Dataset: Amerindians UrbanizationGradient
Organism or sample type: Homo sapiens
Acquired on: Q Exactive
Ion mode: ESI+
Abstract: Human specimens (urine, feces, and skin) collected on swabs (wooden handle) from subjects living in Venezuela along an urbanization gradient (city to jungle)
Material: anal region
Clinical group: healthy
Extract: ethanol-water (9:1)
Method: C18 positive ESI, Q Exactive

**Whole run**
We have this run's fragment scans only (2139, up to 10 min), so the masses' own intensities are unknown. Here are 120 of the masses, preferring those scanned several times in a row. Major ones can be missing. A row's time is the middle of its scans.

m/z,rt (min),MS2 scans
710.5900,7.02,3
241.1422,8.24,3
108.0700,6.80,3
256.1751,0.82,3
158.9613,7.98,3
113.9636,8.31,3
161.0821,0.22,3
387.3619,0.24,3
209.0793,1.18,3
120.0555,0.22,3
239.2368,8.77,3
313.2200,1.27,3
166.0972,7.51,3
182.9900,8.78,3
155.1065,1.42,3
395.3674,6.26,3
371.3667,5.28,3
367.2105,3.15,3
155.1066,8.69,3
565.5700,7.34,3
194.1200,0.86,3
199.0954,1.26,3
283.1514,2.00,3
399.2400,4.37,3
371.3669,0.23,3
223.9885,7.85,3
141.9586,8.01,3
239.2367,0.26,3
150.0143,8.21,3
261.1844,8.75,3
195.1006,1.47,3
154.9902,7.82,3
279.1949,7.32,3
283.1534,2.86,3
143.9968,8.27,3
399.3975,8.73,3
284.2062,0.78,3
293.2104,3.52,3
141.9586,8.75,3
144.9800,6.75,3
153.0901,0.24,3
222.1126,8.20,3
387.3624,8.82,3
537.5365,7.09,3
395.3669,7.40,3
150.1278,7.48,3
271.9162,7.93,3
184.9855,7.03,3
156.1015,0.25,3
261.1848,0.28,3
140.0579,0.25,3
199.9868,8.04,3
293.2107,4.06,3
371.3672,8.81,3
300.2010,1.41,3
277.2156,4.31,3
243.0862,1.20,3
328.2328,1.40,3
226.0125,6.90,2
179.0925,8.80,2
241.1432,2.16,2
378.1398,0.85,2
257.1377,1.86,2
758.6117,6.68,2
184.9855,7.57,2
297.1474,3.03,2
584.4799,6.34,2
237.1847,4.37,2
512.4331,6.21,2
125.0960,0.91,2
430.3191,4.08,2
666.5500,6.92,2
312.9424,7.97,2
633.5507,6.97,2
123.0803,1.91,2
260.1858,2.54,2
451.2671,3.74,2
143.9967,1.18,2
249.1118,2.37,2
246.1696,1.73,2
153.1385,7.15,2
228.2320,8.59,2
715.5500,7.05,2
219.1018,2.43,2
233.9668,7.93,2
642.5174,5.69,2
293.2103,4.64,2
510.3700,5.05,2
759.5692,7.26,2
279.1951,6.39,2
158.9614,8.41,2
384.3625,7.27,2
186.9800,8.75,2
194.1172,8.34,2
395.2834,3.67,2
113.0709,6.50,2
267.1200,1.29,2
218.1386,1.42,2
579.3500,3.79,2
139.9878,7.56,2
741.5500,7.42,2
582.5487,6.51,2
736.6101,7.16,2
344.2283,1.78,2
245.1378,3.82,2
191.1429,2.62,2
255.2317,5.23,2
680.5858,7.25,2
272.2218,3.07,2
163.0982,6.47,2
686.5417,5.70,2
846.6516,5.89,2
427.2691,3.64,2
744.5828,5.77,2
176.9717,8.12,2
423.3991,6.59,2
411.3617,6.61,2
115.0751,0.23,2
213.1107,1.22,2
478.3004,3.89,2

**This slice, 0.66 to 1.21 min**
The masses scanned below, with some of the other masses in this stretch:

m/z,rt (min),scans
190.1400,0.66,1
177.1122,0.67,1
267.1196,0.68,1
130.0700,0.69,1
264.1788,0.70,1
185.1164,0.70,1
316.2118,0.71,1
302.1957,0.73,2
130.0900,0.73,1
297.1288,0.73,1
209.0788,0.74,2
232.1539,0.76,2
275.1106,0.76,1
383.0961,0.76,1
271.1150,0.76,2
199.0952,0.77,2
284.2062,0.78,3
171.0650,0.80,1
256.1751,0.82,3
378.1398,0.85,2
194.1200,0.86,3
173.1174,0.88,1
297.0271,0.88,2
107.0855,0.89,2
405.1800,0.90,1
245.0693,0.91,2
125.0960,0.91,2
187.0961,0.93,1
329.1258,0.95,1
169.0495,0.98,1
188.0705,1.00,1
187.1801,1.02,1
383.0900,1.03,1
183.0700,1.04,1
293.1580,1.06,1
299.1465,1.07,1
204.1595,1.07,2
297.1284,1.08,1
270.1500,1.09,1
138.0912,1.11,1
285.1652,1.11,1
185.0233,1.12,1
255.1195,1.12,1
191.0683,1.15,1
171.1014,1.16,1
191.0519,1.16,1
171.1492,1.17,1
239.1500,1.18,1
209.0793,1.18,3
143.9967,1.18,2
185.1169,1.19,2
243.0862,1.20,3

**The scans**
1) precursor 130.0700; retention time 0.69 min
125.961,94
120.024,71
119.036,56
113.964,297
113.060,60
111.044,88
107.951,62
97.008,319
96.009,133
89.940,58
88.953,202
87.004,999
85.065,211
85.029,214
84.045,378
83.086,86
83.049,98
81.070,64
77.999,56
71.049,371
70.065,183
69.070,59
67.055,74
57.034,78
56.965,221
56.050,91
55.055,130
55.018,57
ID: Fragments with one fitting formula: 83.086 C6H11+, 81.070 C6H9+, 70.065 C4H8N+, 69.070 C5H9+, 67.055 C5H7+, 56.050 C3H6N+, 55.055 C4H7+.

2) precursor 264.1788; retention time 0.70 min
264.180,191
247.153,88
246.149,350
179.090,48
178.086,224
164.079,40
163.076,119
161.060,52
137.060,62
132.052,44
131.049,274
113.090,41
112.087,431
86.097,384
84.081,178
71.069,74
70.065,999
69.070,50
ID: Fragments with one fitting formula: 112.087 C5H10N3+, 86.097 C5H12N+, 84.081 C5H10N+, 70.065 C4H8N+, 69.070 C5H9+.

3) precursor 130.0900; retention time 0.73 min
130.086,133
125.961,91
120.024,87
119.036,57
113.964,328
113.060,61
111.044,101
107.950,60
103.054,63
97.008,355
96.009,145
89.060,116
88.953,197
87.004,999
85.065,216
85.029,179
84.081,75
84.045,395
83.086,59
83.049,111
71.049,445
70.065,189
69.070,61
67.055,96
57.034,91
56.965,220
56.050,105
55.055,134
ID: Not annotated.

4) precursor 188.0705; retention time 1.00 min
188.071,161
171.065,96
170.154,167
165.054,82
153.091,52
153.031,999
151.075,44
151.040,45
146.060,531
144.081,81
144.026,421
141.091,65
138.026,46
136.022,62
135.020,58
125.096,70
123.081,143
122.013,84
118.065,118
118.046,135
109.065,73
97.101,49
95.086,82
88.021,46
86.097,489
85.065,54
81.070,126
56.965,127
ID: Tentative composition C11H10NO2+.

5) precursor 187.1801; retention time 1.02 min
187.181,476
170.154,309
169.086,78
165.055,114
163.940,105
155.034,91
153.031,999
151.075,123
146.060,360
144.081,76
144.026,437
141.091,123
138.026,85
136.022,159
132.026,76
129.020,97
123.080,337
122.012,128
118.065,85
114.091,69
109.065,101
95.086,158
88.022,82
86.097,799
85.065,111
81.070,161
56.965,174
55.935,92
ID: C10H23N2O+; most likely C10H22N2O as [M+H]+. No structure assigned. Some main peaks are unassigned, so the spectrum may be mixed.

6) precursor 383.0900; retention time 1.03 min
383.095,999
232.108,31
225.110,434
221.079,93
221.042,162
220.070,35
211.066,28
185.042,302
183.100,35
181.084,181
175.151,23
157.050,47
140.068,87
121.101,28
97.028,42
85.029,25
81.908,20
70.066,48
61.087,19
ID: Fragments with one fitting formula: 97.028 C5H5O2+, 85.029 C4H5O2+, 70.066 C4H8N+.

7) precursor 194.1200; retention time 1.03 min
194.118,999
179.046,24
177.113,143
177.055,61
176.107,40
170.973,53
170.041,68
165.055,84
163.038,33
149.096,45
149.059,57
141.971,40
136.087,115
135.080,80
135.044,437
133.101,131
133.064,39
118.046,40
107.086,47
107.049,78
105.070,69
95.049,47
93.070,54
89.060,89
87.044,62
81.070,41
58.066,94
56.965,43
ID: Fragments with one fitting formula: 89.060 C4H9O2+, 58.066 C3H8N+.

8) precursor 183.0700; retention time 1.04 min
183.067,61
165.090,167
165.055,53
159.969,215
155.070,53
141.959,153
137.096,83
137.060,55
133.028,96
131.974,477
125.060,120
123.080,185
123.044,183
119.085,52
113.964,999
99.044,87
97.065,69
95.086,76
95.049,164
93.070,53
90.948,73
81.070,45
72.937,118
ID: Fragments with one fitting formula: 123.080 C8H11O+, 119.085 C9H11+, 95.086 C7H11+, 93.070 C7H9+.

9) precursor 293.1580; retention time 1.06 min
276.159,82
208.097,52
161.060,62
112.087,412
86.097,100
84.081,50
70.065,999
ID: Fragments with one fitting formula: 112.087 C5H10N3+, 86.097 C5H12N+, 84.081 C5H10N+, 70.065 C4H8N+.

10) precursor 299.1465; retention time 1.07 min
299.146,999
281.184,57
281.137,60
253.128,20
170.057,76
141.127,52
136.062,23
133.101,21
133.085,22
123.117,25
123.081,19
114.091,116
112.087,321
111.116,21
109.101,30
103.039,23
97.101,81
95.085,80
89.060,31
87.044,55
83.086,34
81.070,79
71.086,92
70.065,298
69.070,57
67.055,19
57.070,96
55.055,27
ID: Mass differences fit H2O to 281.137. Fragments with one fitting formula: 123.117 C9H15+, 123.081 C8H11O+, 114.091 C6H12NO+, 112.087 C5H10N3+, 111.116 C8H15+, 109.101 C8H13+, 103.039 C4H7O3+, 97.101 C7H13+, 95.085 C7H11+, 89.060 C4H9O2+, 87.044 C4H7O2+, 83.086 C6H11+, 81.070 C6H9+, 71.086 C5H11+, 70.065 C4H8N+, 69.070 C5H9+, 67.055 C5H7+, 57.070 C4H9+, 55.055 C4H7+. Formula candidates: C11H19N6O4+, score 0.18.

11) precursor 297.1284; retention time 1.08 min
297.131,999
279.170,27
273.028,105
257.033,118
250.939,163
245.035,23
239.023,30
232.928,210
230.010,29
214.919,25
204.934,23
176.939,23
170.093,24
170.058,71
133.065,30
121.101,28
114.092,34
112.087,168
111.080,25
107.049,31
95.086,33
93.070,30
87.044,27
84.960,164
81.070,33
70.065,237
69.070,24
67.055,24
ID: Fragments with one fitting formula: 114.092 C6H12NO+, 112.087 C5H10N3+, 107.049 C7H7O+, 95.086 C7H11+, 93.070 C7H9+, 87.044 C4H7O2+, 81.070 C6H9+, 70.065 C4H8N+, 69.070 C5H9+, 67.055 C5H7+.

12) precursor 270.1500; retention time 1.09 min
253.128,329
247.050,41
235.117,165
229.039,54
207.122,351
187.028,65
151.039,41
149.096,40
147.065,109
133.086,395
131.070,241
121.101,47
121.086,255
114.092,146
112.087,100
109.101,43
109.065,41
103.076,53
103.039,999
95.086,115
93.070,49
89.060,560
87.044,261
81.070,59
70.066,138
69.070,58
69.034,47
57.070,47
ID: Tentative composition C17H20NO2+. The call may need more than this one scan. Some main peaks are unassigned, so the spectrum may be mixed.

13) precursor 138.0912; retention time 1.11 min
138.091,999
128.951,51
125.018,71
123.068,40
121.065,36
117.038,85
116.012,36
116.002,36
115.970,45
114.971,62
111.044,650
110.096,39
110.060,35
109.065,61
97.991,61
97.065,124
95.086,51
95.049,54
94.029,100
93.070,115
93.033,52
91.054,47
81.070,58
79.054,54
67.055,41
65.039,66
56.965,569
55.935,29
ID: C8H12NO+; most likely C8H11NO as [M+H]+. No structure assigned.

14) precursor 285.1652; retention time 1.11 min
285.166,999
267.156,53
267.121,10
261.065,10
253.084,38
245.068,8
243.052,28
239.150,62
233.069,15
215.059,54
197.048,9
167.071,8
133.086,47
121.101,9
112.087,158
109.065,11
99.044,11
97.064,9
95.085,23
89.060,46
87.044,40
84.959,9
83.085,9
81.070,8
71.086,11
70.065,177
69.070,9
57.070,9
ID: Mass differences fit H2O to 267.156. Fragments with one fitting formula: 112.087 C5H10N3+, 95.085 C7H11+, 89.060 C4H9O2+, 87.044 C4H7O2+, 83.085 C6H11+, 71.086 C5H11+, 70.065 C4H8N+, 69.070 C5H9+.

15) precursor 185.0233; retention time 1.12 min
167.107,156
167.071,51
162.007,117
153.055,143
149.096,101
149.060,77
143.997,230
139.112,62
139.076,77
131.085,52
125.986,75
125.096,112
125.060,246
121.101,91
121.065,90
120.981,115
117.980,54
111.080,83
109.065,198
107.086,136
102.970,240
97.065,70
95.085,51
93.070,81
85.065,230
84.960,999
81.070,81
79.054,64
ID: Likely calcium adduct ion: CaC6H8N3Na+. Confidence 0.73.

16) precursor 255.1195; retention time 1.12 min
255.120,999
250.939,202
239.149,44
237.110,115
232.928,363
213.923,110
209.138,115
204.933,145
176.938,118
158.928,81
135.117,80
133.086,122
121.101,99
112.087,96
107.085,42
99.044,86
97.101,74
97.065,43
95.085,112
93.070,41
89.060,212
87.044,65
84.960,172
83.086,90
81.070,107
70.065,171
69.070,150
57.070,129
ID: Mass differences fit H2O to 237.110. Fragments with one fitting formula: 112.087 C5H10N3+, 97.101 C7H13+, 97.065 C6H9O+, 95.085 C7H11+, 93.070 C7H9+, 89.060 C4H9O2+, 87.044 C4H7O2+, 83.086 C6H11+, 81.070 C6H9+, 69.070 C5H9+, 57.070 C4H9+.

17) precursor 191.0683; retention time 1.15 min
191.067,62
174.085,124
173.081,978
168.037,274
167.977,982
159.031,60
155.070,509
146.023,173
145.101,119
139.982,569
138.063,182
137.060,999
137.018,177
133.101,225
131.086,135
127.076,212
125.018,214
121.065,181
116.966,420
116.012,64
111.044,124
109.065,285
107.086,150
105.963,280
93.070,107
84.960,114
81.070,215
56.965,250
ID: Tentative composition C9H12NaO3+. This ion alone may not settle the call. Some main peaks are unassigned, so the spectrum may be mixed.

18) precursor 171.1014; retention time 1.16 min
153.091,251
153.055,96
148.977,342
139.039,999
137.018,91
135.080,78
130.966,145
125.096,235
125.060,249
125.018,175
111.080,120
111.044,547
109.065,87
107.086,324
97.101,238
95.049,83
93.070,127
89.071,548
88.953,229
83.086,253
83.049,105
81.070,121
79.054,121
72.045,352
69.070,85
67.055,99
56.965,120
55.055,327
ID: C9H15O3+; most likely C9H14O3 as [M+H]+. No structure assigned. Confidence 0.86.
Peaks:
- 153.091: C9H13O2+ (loss of H2O)
- 135.080: C9H11O+ (loss of 2 H2O)
- 125.060: C7H9O2+ (loss of C2H6O)
- 111.080: C7H11O+ (loss of C2H4O2)
- 111.044: C6H7O2+ (loss of C3H8O)
- 109.065: C7H9O+ (loss of C2H6O2)
- 107.086: C8H11+ (loss of CH2O2 + H2O)
- 97.101: C7H13+ (loss of C2H2O3)
- 95.049: C6H7O+ (loss of C3H8O2)
- 93.070: C7H9+ (loss of C2H6O3)
- 83.086: C6H11+ (loss of C3H4O3)
- 83.049: C5H7O+ (loss of C4H8O2)
- 81.070: C6H9+ (loss of C3H6O3)
- 79.054: C6H7+ (loss of C3H8O3)
- 69.070: C5H9+
- 67.055: C5H7+
- 55.055: C4H7+
Structure candidates for C9H14O3 [M+H]+, most likely first:
- 4-hydroxybut-2-enyl 2-methylbut-2-enoate, CC=C(C)C(=O)OCC=CCO: 0.13
- other: 0.87

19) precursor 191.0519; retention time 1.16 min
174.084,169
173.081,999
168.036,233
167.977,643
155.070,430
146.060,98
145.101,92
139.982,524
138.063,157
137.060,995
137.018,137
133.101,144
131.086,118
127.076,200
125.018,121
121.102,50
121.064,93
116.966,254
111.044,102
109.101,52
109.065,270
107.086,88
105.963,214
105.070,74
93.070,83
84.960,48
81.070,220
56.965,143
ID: Fragments with one fitting formula: 131.086 C10H11+, 105.070 C8H9+, 93.070 C7H9+.

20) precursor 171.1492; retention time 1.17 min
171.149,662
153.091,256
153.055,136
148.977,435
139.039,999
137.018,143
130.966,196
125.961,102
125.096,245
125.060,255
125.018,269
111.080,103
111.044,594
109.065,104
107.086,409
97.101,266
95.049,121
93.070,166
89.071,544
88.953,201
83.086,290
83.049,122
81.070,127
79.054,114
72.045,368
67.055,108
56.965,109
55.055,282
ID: Tentative composition C9H19N2O+.

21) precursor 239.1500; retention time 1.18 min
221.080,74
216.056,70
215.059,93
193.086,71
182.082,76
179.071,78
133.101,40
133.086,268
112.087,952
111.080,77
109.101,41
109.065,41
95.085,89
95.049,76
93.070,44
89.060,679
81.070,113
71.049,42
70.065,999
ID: Fragments with one fitting formula: 112.087 C5H10N3+, 95.085 C7H11+, 89.060 C4H9O2+, 70.065 C4H8N+.

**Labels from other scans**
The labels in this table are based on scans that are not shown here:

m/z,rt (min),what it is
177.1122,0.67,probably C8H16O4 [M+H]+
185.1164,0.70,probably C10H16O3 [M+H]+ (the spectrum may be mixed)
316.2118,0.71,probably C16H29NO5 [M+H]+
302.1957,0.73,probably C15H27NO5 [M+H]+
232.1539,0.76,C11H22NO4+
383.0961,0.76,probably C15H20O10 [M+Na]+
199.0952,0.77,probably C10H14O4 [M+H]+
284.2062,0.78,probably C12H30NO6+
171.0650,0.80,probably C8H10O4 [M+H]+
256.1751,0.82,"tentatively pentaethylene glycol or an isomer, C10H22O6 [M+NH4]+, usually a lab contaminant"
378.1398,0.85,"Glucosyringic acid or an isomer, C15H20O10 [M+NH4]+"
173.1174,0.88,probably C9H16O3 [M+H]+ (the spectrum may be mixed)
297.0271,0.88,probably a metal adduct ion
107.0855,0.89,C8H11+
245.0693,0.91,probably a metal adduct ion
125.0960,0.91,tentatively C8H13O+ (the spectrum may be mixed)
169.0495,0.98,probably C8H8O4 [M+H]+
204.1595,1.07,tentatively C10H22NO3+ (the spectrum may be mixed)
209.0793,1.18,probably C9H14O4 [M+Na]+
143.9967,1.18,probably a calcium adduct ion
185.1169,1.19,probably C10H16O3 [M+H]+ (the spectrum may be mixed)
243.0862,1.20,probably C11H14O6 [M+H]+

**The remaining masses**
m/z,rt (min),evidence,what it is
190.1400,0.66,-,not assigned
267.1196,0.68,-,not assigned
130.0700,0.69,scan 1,not assigned
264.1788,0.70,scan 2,not assigned
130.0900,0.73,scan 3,not assigned
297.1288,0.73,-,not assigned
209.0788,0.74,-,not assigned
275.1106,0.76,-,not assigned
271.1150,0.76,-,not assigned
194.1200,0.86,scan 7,not assigned
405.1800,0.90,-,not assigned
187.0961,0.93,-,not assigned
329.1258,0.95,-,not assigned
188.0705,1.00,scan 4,tentatively C11H10NO2+
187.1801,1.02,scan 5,probably C10H22N2O [M+H]+ (the spectrum may be mixed)
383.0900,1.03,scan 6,not assigned
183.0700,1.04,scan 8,not assigned
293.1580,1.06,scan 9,not assigned
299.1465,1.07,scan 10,not assigned
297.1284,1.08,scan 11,not assigned
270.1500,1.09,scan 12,tentatively C17H20NO2+ (the spectrum may be mixed)
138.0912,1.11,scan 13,probably C8H11NO [M+H]+
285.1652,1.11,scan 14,not assigned
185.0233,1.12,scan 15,probably a calcium adduct ion
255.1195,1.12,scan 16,not assigned
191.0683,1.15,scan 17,tentatively C9H12NaO3+ (the spectrum may be mixed)
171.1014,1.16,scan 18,probably C9H14O3 [M+H]+
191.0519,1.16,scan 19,not assigned
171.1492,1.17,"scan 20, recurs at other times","tentatively C9H19N2O+ (perhaps background, or a peak's tail)"
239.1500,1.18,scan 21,not assigned